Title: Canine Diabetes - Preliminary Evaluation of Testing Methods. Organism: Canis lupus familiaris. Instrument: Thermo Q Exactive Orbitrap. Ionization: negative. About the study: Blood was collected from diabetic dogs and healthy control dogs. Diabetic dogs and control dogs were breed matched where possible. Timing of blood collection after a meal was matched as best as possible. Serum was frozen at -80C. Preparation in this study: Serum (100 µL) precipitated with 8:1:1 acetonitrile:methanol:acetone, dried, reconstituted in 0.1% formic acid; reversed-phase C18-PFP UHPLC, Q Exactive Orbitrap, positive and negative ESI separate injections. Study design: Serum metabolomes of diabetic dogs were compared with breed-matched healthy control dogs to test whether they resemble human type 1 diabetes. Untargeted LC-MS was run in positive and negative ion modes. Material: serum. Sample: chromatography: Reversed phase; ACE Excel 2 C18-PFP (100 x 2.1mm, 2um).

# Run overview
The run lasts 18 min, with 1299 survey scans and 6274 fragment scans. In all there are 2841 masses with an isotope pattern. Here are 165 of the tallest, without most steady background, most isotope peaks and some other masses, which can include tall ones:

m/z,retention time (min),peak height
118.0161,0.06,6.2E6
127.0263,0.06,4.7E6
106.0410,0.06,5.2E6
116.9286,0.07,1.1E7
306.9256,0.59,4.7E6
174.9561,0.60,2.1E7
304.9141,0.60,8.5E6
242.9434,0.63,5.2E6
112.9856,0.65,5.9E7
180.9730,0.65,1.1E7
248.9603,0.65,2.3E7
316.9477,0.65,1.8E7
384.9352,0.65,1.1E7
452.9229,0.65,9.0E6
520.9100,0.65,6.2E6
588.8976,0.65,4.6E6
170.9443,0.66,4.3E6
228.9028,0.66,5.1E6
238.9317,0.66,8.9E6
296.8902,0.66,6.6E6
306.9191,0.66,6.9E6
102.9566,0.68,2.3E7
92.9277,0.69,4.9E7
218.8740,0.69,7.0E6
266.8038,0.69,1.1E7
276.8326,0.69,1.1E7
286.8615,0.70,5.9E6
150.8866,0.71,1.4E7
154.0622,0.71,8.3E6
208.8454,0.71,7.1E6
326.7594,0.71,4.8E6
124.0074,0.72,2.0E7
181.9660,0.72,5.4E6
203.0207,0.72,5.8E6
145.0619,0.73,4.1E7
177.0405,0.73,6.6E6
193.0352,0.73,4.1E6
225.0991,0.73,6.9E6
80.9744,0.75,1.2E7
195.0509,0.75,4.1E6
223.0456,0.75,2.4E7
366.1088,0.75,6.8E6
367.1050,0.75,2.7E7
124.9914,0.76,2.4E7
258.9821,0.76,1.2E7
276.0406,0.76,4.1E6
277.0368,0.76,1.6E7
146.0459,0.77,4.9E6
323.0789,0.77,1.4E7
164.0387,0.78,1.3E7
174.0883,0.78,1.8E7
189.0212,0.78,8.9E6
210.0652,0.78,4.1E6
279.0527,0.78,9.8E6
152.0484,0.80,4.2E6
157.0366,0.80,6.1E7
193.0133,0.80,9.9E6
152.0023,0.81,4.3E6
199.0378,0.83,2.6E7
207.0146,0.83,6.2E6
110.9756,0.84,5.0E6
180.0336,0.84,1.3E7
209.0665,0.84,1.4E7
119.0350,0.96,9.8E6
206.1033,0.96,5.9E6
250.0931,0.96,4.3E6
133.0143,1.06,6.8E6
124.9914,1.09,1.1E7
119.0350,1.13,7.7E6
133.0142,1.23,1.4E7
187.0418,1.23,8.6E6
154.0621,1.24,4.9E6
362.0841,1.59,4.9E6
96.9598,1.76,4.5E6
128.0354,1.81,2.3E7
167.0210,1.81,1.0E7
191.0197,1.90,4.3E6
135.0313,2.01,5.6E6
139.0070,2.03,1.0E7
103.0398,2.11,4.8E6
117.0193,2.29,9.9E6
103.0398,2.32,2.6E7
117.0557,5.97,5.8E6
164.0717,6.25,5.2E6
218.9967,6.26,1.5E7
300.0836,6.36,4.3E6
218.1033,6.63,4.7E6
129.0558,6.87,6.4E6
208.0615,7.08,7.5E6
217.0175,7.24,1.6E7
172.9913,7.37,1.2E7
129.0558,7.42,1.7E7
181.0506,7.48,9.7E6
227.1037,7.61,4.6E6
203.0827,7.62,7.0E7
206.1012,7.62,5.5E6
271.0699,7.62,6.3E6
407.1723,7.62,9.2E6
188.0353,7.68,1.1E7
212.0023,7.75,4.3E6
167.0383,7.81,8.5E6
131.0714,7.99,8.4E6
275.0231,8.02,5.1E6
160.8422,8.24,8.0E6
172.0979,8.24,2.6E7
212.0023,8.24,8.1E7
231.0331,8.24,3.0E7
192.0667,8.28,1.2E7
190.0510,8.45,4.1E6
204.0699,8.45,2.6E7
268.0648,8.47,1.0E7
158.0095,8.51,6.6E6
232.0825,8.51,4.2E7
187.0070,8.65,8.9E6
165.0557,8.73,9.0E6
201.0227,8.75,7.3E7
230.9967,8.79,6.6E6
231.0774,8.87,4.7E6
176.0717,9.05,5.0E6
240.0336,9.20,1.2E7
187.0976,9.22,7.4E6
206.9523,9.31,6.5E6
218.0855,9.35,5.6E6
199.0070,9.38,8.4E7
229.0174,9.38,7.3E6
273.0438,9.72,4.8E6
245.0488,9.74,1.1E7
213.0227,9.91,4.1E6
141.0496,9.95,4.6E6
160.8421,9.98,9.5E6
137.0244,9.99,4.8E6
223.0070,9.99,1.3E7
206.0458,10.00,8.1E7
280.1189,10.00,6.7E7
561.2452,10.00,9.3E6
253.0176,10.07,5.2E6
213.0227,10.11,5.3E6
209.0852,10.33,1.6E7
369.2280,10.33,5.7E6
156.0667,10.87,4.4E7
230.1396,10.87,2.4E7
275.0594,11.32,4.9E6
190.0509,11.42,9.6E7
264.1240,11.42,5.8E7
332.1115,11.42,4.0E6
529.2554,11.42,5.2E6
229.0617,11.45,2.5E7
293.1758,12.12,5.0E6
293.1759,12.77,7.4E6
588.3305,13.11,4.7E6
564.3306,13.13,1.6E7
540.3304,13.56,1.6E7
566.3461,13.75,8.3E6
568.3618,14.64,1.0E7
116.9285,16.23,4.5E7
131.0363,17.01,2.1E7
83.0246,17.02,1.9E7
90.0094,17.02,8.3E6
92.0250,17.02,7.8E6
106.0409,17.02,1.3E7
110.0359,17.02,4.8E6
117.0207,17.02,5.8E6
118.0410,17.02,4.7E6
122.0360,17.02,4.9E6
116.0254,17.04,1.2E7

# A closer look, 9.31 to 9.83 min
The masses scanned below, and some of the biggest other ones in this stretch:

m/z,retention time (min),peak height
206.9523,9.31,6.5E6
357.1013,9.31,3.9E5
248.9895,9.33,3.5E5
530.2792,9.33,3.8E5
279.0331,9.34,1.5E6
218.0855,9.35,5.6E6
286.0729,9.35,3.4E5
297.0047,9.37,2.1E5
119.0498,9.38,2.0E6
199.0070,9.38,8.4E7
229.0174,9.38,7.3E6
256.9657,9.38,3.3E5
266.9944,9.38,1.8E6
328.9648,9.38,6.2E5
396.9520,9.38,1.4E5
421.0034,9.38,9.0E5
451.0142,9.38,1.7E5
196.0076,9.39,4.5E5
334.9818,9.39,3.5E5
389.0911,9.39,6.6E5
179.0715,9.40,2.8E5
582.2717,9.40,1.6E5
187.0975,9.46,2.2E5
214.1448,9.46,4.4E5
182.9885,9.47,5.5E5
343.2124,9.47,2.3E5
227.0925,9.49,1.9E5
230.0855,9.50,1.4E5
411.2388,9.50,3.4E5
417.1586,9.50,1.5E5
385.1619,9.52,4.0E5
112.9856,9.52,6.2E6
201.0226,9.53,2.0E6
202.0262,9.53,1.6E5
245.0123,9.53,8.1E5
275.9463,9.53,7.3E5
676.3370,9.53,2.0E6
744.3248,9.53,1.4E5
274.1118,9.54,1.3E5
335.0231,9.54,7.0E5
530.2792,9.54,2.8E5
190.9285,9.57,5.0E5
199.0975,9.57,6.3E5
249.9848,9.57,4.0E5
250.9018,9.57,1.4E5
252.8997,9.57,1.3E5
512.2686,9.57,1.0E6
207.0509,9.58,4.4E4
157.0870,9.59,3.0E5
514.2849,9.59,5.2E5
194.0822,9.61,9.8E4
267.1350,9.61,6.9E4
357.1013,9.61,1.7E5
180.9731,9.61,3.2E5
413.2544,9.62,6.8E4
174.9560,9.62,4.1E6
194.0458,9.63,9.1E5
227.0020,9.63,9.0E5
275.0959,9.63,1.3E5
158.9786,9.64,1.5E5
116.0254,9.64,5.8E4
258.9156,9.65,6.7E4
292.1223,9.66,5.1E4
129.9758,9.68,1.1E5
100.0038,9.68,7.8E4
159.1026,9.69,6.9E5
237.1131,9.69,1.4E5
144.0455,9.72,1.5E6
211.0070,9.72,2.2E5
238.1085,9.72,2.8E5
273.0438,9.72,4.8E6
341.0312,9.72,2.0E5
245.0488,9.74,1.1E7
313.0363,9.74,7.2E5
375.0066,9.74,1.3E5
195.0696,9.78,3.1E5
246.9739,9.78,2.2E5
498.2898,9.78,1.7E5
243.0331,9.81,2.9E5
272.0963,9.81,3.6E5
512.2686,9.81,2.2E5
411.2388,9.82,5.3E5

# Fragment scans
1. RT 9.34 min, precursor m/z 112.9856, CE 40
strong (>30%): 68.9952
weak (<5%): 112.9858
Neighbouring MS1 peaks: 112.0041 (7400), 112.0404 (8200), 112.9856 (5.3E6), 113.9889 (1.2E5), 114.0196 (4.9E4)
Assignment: [M-H]- of C2HF3O2, probably Trifluoroacetic acid, O=C(O)C(F)(F)F. (p = 0.77). Class: Carboxylic acids and derivatives. A better scan would help confirm this.
Chance of each structure for C2HF3O2 [M-H]-: 77% Trifluoroacetic acid, O=C(O)C(F)(F)F | 23% something else
Annotated peaks: m/z 68.9952 CF3- (CO2 lost) | m/z 112.9858 C2F3O2- precursor

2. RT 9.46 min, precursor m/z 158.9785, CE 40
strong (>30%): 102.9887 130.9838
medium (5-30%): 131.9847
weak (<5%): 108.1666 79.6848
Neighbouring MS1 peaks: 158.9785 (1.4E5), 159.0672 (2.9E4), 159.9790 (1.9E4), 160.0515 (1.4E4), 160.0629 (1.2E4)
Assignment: Reads as magnesium adduct ion (MgC3H3O6-). A better scan would help confirm this. (p = 0.84)

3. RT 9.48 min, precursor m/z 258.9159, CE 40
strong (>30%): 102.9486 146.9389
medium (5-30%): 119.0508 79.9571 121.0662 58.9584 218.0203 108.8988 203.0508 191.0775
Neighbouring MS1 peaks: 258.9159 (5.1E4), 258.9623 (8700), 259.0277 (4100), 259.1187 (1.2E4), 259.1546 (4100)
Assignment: Likely inorganic or metal-containing ion. (p = 0.80)

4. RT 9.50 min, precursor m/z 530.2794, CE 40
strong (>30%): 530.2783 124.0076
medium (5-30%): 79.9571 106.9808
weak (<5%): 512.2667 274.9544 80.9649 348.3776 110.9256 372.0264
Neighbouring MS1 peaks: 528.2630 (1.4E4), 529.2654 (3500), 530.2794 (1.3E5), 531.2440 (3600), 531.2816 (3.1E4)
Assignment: Ion C26H44NO8S-, likely [M-H]- of C26H45NO8S; structure open. (p = 0.96). Class: Steroids and steroid derivatives.
Chance of each structure for C26H45NO8S [M-H]-: 11% CC(CCC(=O)NCCS(=O)(=O)O)C1CCC2C3C(O)CC4C(O)C(O)CCC4(C)C3CC(O)C12C | 4% CC(CC(O)C(=O)NCCS(=O)(=O)O)C1CC(O)C2C3C(O)CC4CC(O)CCC4(C)C3CCC12C | 3% CC(CCC(=O)NCCS(=O)(=O)O)C1CCC2(O)C3C(O)CC4CC(O)CC(O)C4(C)C3CCC12C | 3% CC(CCC(=O)NCCS(=O)(=O)O)C1CCC2C3C(O)C(O)C4CC(O)CCC4(C)C3CC(O)C12C (in silico) | 79% something else
Annotated peaks: m/z 80.9649 HO3S- | m/z 106.9808 C2H3O3S- | m/z 124.0076 C2H6NO3S- | m/z 530.2783 C26H44NO8S- precursor

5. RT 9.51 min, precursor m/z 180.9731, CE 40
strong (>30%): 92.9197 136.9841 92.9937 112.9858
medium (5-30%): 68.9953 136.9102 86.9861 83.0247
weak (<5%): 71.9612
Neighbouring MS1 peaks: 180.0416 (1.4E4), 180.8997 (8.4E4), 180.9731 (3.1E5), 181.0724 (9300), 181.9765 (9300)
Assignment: The ion is C3HF3NaO4-. (p = 0.91). Class: Carboxylic acids and derivatives. Another ion of the same compound would help confirm this.
Annotated peaks: m/z 68.9953 CF3- | m/z 86.9861 CHFNaO2- (C2F2O2 lost) | m/z 112.9858 C2F3O2- (CHNaO2 lost) | m/z 136.9841 C2HF3NaO2- (CO2 lost)

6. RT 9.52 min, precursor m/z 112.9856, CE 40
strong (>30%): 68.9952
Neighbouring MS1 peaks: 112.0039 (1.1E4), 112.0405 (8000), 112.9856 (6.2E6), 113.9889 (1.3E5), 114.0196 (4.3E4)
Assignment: The ion is C2F3O2-. (p = 0.97). Class: Carboxylic acids and derivatives. Possibly formed in the source.
Annotated peaks: m/z 68.9952 CF3- (CO2 lost)

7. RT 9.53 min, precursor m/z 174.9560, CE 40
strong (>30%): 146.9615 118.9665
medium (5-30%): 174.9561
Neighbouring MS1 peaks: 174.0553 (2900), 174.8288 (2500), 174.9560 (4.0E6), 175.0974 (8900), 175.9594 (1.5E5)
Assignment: Reads as calcium adduct ion (CaC3H3O6-). (p = 0.89)

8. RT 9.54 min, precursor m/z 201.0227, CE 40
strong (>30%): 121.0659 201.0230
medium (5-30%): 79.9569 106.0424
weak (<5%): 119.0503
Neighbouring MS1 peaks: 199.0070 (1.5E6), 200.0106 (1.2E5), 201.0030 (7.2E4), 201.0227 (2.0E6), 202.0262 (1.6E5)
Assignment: Ion C8H9O4S-, likely [M-H]- of C8H10O4S; structure open. (p = 0.88). Class: Organic sulfuric acids and derivatives.
Chance of each structure for C8H10O4S [M-H]-: 20% 4-ethylphenyl hydrogen sulfate, CCc1ccc(OS(=O)(=O)O)cc1 | 5% 3-ethylphenyl sulfate, CCc1cccc(OS(=O)(=O)O)c1 | 3% 2,5-dimethylphenyl hydrogen sulfate, Cc1ccc(C)c(OS(=O)(=O)O)c1 | 72% something else
Annotated peaks: m/z 119.0503 C8H7O- (H2O3S lost) | m/z 121.0659 C8H9O- (SO3 lost) | m/z 201.0230 C8H9O4S- precursor

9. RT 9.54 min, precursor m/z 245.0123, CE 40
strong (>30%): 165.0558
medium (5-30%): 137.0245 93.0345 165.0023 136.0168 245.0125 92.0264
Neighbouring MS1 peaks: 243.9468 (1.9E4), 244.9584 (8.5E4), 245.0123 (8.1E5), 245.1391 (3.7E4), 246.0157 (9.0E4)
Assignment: The ion is C9H9O6S-. (p = 1.00). Class: Benzene and substituted derivatives.
Annotated peaks: m/z 93.0345 C6H5O- | m/z 136.0168 C7H4O3-• | m/z 137.0245 C7H5O3- | m/z 165.0023 C8H5O2S- (CH4O4 lost) | m/z 165.0558 C9H9O3- (SO3 lost) | m/z 245.0125 C9H9O6S- precursor

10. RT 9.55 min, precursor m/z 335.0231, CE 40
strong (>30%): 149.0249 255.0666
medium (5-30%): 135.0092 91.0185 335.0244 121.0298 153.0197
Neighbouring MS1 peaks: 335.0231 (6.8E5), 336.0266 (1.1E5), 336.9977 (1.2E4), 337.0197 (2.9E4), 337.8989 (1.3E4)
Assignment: Ion C15H11O7S-, likely [M-H]- of C15H12O7S; structure open. (p = 0.99).
Chance of each structure for C15H12O7S [M-H]-: 12% O=C1c2ccc(O)cc2OCC1c1ccc(OS(=O)(=O)O)cc1 (in silico) | 4% O=C1c2ccc(OS(=O)(=O)O)cc2OCC1c1ccc(O)cc1 (in silico) | 84% something else
Annotated peaks: m/z 121.0298 C7H5O2- | m/z 149.0249 C8H5O3- | m/z 153.0197 C7H5O4- | m/z 255.0666 C15H11O4- (SO3 lost) | m/z 335.0244 C15H11O7S- precursor

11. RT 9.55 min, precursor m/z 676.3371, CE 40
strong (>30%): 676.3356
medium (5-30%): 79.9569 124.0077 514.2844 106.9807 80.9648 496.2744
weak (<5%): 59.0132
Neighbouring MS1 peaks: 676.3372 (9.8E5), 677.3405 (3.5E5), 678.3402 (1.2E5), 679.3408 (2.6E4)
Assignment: Neutral losses: C6H10O5 to 514.2844, C6H12O6 to 496.2744.

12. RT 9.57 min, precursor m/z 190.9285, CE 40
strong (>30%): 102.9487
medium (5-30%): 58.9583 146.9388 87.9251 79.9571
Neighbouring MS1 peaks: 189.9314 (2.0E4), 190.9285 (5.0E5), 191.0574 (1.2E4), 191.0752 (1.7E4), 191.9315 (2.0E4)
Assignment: Likely inorganic or metal-containing ion. (p = 0.80)

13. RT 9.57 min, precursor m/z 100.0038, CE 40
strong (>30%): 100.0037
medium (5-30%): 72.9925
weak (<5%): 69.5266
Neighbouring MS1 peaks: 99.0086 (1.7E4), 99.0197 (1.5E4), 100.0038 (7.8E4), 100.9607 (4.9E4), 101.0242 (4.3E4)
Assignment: Ion C3H2NO3-, likely [M-H]- of C3H3NO3; structure open. A better scan would help confirm this. (p = 0.72).
Chance of each structure for C3H3NO3 [M-H]-: 8% 4-hydroxy-2H-1,2-oxazol-5-one, O=c1o[nH]cc1O | 5% 2-cyano-2-hydroxyacetic acid, N#CC(O)C(=O)O (in silico) | 3% 1,3-oxazole-4,5-diol, Oc1ncoc1O | 84% something else
Annotated peaks: m/z 72.9925 C2HO3- (HCN lost) | m/z 100.0037 C3H2NO3- precursor

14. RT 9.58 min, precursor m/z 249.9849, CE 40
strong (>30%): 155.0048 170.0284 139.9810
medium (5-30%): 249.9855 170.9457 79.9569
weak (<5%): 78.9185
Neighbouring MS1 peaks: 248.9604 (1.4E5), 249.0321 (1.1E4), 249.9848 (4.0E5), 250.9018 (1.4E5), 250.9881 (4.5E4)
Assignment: Ion C7H8NO5S2-, likely [M-H]- of C7H9NO5S2; structure open. (p = 0.77).
Annotated peaks: m/z 155.0048 C6H5NO2S-• | m/z 170.0284 C7H8NO2S- (SO3 lost) | m/z 249.9855 C7H8NO5S2- precursor

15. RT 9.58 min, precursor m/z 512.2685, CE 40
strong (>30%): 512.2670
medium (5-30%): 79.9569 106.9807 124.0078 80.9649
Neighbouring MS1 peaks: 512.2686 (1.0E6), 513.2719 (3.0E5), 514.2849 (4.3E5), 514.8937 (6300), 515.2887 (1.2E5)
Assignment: Ion C26H42NO7S-, likely [M-H]- of C26H43NO7S; structure open. (p = 0.99). Class: Steroids and steroid derivatives.
Chance of each structure for C26H43NO7S [M-H]-: 9% CC(C=CC(=O)NCCS(=O)(=O)O)C1CCC2C3C(O)C(O)C4CC(O)CCC4(C)C3CCC12C | 4% CC(CCC(=O)NCCS(=O)(=O)O)C1CCC2C3C(O)C=C4CC(O)CCC4(C)C3CC(O)C12C (in silico) | 87% something else
Annotated peaks: m/z 80.9649 HO3S- | m/z 106.9807 C2H3O3S- | m/z 124.0078 C2H6NO3S- | m/z 512.2670 C26H42NO7S- precursor

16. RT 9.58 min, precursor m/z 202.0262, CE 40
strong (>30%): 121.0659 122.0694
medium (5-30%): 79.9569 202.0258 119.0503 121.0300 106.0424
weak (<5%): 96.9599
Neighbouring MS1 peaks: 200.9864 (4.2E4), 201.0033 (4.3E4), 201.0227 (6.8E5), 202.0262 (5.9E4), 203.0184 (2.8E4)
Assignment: Tentative composition C8H9O4S-. The selected precursor is its M+1 isotope peak. (p = 0.88)

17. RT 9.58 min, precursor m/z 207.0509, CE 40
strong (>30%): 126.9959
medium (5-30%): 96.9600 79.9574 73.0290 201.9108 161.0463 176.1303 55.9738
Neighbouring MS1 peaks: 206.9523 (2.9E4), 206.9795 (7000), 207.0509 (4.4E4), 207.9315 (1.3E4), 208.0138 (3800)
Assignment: Tentative composition C7H11O7-. Some main peaks are unassigned, so the spectrum may be mixed.

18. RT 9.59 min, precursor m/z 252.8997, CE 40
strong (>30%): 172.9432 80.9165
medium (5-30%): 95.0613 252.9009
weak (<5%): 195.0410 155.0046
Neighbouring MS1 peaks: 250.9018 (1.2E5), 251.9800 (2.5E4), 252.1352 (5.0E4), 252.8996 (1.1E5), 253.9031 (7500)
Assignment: Likely inorganic or metal-containing ion. (p = 0.65)

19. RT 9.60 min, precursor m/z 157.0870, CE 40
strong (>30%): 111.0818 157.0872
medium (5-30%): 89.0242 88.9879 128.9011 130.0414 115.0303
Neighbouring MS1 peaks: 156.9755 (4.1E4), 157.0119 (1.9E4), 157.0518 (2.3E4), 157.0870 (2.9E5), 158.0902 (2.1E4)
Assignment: The ion is C8H13O3-. (p = 0.99).
Annotated peaks: m/z 89.0242 C3H5O3- (C5H8 lost) | m/z 111.0818 C7H11O- (CH2O2 lost) | m/z 157.0872 C8H13O3- precursor

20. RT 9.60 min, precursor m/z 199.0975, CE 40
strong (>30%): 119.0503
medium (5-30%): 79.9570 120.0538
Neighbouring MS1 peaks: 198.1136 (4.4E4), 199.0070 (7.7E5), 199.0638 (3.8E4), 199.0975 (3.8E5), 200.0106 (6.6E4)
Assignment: Ion C10H15O4-, likely [M-H]- of C10H16O4; structure open. (p = 0.80) The spectrum may be mixed.
Annotated peaks: m/z 119.0503 C8H7O-

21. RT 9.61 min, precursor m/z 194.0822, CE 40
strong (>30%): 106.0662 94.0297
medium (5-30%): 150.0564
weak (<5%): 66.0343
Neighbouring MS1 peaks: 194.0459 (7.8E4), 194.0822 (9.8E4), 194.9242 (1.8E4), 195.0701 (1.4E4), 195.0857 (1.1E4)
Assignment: Ion C10H12NO3-, likely [M-H]- of C10H13NO3; structure open. (p = 0.93).
Annotated peaks: m/z 66.0343 C4H4N- | m/z 94.0297 C5H4NO- | m/z 106.0662 C7H8N- (C3H4O3 lost) | m/z 150.0564 C8H8NO2- (C2H4O lost)

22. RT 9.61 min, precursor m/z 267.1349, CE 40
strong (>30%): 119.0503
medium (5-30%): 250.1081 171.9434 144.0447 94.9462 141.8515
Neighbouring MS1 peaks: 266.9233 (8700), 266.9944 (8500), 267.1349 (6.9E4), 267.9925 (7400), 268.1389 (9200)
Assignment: Tentative composition C13H19N2O4-. (p = 0.87).
Annotated peaks: m/z 119.0503 C8H7O- | m/z 144.0447 C9H6NO- | m/z 250.1081 C13H16NO4- (NH3 lost)

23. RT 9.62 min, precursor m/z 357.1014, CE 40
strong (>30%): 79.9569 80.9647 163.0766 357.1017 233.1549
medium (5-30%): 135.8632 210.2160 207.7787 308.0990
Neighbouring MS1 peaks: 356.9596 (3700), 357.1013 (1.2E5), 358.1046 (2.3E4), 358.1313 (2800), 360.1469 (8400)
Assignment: [M-H]- of C16H22O7S; best candidate, uncertain: Cc1c(C)c2c(c(C)c1OS(=O)(=O)O)CCC(C)(CCC(=O)O)O2. (p = 0.64).
Chance of each structure for C16H22O7S [M-H]-: 64% Cc1c(C)c2c(c(C)c1OS(=O)(=O)O)CCC(C)(CCC(=O)O)O2 | 9% Cc1c(C)c(OS(=O)(=O)O)c(C)c(CCC2(C)CCC(=O)O2)c1O | 27% something else
Annotated peaks: m/z 80.9647 HO3S- | m/z 163.0766 C10H11O2- | m/z 233.1549 C15H21O2- | m/z 357.1017 C16H21O7S- precursor

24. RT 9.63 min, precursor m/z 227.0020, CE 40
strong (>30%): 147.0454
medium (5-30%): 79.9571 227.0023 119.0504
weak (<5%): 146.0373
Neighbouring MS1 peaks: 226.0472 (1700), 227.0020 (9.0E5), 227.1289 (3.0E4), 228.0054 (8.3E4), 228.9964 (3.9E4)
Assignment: Ion C9H7O5S-, likely [M-H]- of C9H8O5S; structure open. (p = 0.99).
Chance of each structure for C9H8O5S [M-H]-: 10% {4-[(1E)-3-oxoprop-1-en-1-yl]phenyl}oxidanesulfonic acid, O=CC=Cc1ccc(OS(=O)(=O)O)cc1 | 90% something else
Annotated peaks: m/z 119.0504 C8H7O- | m/z 147.0454 C9H7O2- (SO3 lost) | m/z 227.0023 C9H7O5S- precursor

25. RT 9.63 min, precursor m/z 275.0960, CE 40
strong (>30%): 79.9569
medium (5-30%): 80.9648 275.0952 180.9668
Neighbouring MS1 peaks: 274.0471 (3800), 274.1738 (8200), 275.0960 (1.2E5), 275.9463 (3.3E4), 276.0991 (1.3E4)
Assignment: Ion C12H19O5S-, likely [M-H]- of C12H20O5S; structure open. (p = 0.82).
Annotated peaks: m/z 80.9648 HO3S- | m/z 275.0952 C12H19O5S- precursor

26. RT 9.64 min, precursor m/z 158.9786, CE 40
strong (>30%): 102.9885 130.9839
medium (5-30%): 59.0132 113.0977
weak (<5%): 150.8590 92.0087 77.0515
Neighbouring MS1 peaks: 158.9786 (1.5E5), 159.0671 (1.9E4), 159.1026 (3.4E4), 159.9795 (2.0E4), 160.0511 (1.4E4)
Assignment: Reads as magnesium adduct ion (MgC3H3O6-). A better scan would help confirm this. (p = 0.84)

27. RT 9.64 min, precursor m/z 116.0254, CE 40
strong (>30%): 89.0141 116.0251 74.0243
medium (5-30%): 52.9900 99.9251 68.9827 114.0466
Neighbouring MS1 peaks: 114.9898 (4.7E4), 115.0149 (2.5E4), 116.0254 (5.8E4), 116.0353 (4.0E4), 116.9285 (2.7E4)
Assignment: Tentative composition C6H2N3-. A better scan would help confirm this.

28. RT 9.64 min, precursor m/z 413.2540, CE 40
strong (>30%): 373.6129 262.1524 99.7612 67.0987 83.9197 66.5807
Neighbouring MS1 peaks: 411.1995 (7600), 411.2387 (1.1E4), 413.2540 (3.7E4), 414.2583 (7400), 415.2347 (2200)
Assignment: Tentative composition C22H37O7-. Some main peaks are unassigned, so the spectrum may be mixed.

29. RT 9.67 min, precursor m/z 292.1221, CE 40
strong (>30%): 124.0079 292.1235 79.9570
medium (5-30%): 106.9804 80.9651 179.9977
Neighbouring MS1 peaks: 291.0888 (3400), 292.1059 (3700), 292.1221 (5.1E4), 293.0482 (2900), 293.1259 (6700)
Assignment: Ion C12H22NO5S-, likely [M-H]- of C12H23NO5S; structure open. (p = 0.97). Class: Fatty Acyls.
Annotated peaks: m/z 80.9651 HO3S- | m/z 106.9804 C2H3O3S- | m/z 124.0079 C2H6NO3S- | m/z 179.9977 C4H6NO5S- | m/z 292.1235 C12H22NO5S- precursor

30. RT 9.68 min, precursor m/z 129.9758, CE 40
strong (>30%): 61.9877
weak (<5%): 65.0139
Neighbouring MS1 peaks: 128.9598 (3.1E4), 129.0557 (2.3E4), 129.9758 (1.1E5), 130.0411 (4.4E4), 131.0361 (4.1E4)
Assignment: Likely inorganic or metal-containing ion. (p = 0.65)

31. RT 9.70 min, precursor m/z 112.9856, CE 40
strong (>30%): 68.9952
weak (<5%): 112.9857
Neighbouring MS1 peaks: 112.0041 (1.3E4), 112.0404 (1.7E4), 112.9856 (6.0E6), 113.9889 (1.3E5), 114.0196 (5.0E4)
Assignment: [M-H]- of C2HF3O2, probably Trifluoroacetic acid, O=C(O)C(F)(F)F. (p = 0.81). Class: Carboxylic acids and derivatives.
Chance of each structure for C2HF3O2 [M-H]-: 81% Trifluoroacetic acid, O=C(O)C(F)(F)F | 19% something else
Annotated peaks: m/z 68.9952 CF3- (CO2 lost) | m/z 112.9857 C2F3O2- precursor

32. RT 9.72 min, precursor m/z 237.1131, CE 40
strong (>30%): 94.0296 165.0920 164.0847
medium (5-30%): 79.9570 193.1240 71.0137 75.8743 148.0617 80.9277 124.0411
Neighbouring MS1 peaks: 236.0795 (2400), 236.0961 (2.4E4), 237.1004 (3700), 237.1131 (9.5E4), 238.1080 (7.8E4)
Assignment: Neutral losses: CO2 to 193.1240.

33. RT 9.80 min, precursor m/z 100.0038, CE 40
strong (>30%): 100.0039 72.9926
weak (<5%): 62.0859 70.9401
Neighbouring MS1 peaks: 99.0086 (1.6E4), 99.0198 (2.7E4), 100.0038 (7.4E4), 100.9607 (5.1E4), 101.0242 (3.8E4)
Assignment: The ion is C3H2NO3-. (p = 0.95).
Annotated peaks: m/z 72.9926 C2HO3- (HCN lost) | m/z 100.0039 C3H2NO3- precursor

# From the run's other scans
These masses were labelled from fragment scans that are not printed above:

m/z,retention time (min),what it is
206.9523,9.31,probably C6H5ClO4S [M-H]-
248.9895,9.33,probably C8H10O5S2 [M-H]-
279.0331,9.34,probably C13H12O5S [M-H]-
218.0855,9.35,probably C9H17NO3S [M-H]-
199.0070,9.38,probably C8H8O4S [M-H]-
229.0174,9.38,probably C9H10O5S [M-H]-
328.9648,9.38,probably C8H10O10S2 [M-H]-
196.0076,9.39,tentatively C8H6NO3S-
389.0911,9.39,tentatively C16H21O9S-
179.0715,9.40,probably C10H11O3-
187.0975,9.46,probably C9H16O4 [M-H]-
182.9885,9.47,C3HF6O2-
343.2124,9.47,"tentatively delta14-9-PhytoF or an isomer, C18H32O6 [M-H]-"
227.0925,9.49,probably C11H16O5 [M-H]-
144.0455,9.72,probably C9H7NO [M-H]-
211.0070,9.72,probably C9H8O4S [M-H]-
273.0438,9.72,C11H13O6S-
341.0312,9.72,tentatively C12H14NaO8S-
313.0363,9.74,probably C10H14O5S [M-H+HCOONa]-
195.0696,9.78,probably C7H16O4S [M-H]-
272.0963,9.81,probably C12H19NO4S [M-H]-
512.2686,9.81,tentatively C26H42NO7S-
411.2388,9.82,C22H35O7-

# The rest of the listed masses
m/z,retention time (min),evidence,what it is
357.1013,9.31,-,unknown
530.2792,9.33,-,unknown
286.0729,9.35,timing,probably [M-H+HCOONa]- of the molecule that gives 218.0855 (C9H17NO3S)
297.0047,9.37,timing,probably [M-H+HCOONa]- of the molecule that gives 229.0174 (C9H10O5S)
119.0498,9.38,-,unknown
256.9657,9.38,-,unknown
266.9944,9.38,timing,probably [M-H+HCOONa]- of the molecule that gives 199.0070 (C8H8O4S)
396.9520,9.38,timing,probably [M-H+HCOONa]- of the molecule that gives 328.9648 (C8H10O10S2)
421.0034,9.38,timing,probably [2M+Na-2H]- of the molecule that gives 199.0070 (C8H8O4S)
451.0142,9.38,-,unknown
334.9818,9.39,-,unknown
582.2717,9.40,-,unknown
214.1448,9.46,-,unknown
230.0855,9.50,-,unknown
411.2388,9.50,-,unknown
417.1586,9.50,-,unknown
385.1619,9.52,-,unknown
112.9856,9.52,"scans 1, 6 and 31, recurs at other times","likely Trifluoroacetic acid, C2HF3O2 [M-H]-, usually a lab contaminant (perhaps background, or a peak's tail)"
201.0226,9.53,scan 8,probably C8H10O4S [M-H]-
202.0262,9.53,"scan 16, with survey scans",probably an isotope peak of 201.0226
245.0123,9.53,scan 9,C9H9O6S-
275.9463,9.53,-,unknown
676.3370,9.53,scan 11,unknown
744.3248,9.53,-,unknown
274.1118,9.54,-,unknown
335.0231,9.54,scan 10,probably C15H12O7S [M-H]-
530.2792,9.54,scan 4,probably C26H45NO8S [M-H]-
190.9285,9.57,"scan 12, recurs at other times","probably an inorganic or metal-containing ion (perhaps background, or a peak's tail)"
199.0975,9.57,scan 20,probably C10H16O4 [M-H]- (the spectrum may be mixed)
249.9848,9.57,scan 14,probably C7H9NO5S2 [M-H]-
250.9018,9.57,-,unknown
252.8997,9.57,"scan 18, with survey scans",probably an isotope peak of 250.9018
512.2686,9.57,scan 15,probably C26H43NO7S [M-H]-
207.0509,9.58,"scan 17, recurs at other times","tentatively C7H11O7- (the spectrum may be mixed) (perhaps background, or a peak's tail)"
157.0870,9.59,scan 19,C8H13O3-
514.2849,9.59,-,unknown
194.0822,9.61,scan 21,probably C10H13NO3 [M-H]-
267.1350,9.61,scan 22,tentatively C13H19N2O4-
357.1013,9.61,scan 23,"tentatively Cc1c(C)c2c(c(C)c1OS(=O)(=O)O)CCC(C)(CCC(=O)O)O2, C16H22O7S [M-H]-"
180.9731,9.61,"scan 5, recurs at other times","probably C3HF3NaO4- (perhaps background, or a peak's tail)"
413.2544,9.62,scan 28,tentatively C22H37O7- (the spectrum may be mixed)
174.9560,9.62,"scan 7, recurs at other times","probably a calcium adduct ion (perhaps background, or a peak's tail)"
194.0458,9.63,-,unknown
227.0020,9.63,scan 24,probably C9H8O5S [M-H]-
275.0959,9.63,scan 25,probably C12H20O5S [M-H]-
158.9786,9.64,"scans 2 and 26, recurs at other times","probably a magnesium adduct ion (perhaps background, or a peak's tail)"
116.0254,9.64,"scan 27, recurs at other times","tentatively C6H2N3- (perhaps background, or a peak's tail)"
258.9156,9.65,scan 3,probably an inorganic or metal-containing ion
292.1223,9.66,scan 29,probably C12H23NO5S [M-H]-
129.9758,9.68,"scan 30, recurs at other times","probably an inorganic or metal-containing ion (perhaps background, or a peak's tail)"
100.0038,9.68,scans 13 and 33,probably C3H3NO3 [M-H]-
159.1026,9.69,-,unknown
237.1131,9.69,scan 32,unknown
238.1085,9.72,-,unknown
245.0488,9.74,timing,probably [M-H]- of the molecule that gives 313.0363 (C10H14O5S)
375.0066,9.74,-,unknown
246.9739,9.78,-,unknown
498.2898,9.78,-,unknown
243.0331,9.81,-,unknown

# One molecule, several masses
- At 9.35 min, 2 masses probably come from one molecule, C9H17NO3S: 218.0855 [M-H]- and 286.0729 [M-H+HCOONa]-.
- At 9.38 min, 3 masses probably come from one molecule, C8H8O4S: 199.0070 [M-H]-, 266.9944 [M-H+HCOONa]- and 421.0034 [2M+Na-2H]-.
- At 9.38 min, 2 masses probably come from one molecule, C9H10O5S: 229.0174 [M-H]- and 297.0047 [M-H+HCOONa]-.
- At 9.38 min, 2 masses probably come from one molecule, C8H10O10S2: 328.9648 [M-H]- and 396.9520 [M-H+HCOONa]-.
- At 9.74 min, 2 masses probably come from one molecule, C10H14O5S: 313.0363 [M-H+HCOONa]- and 245.0488 [M-H]-.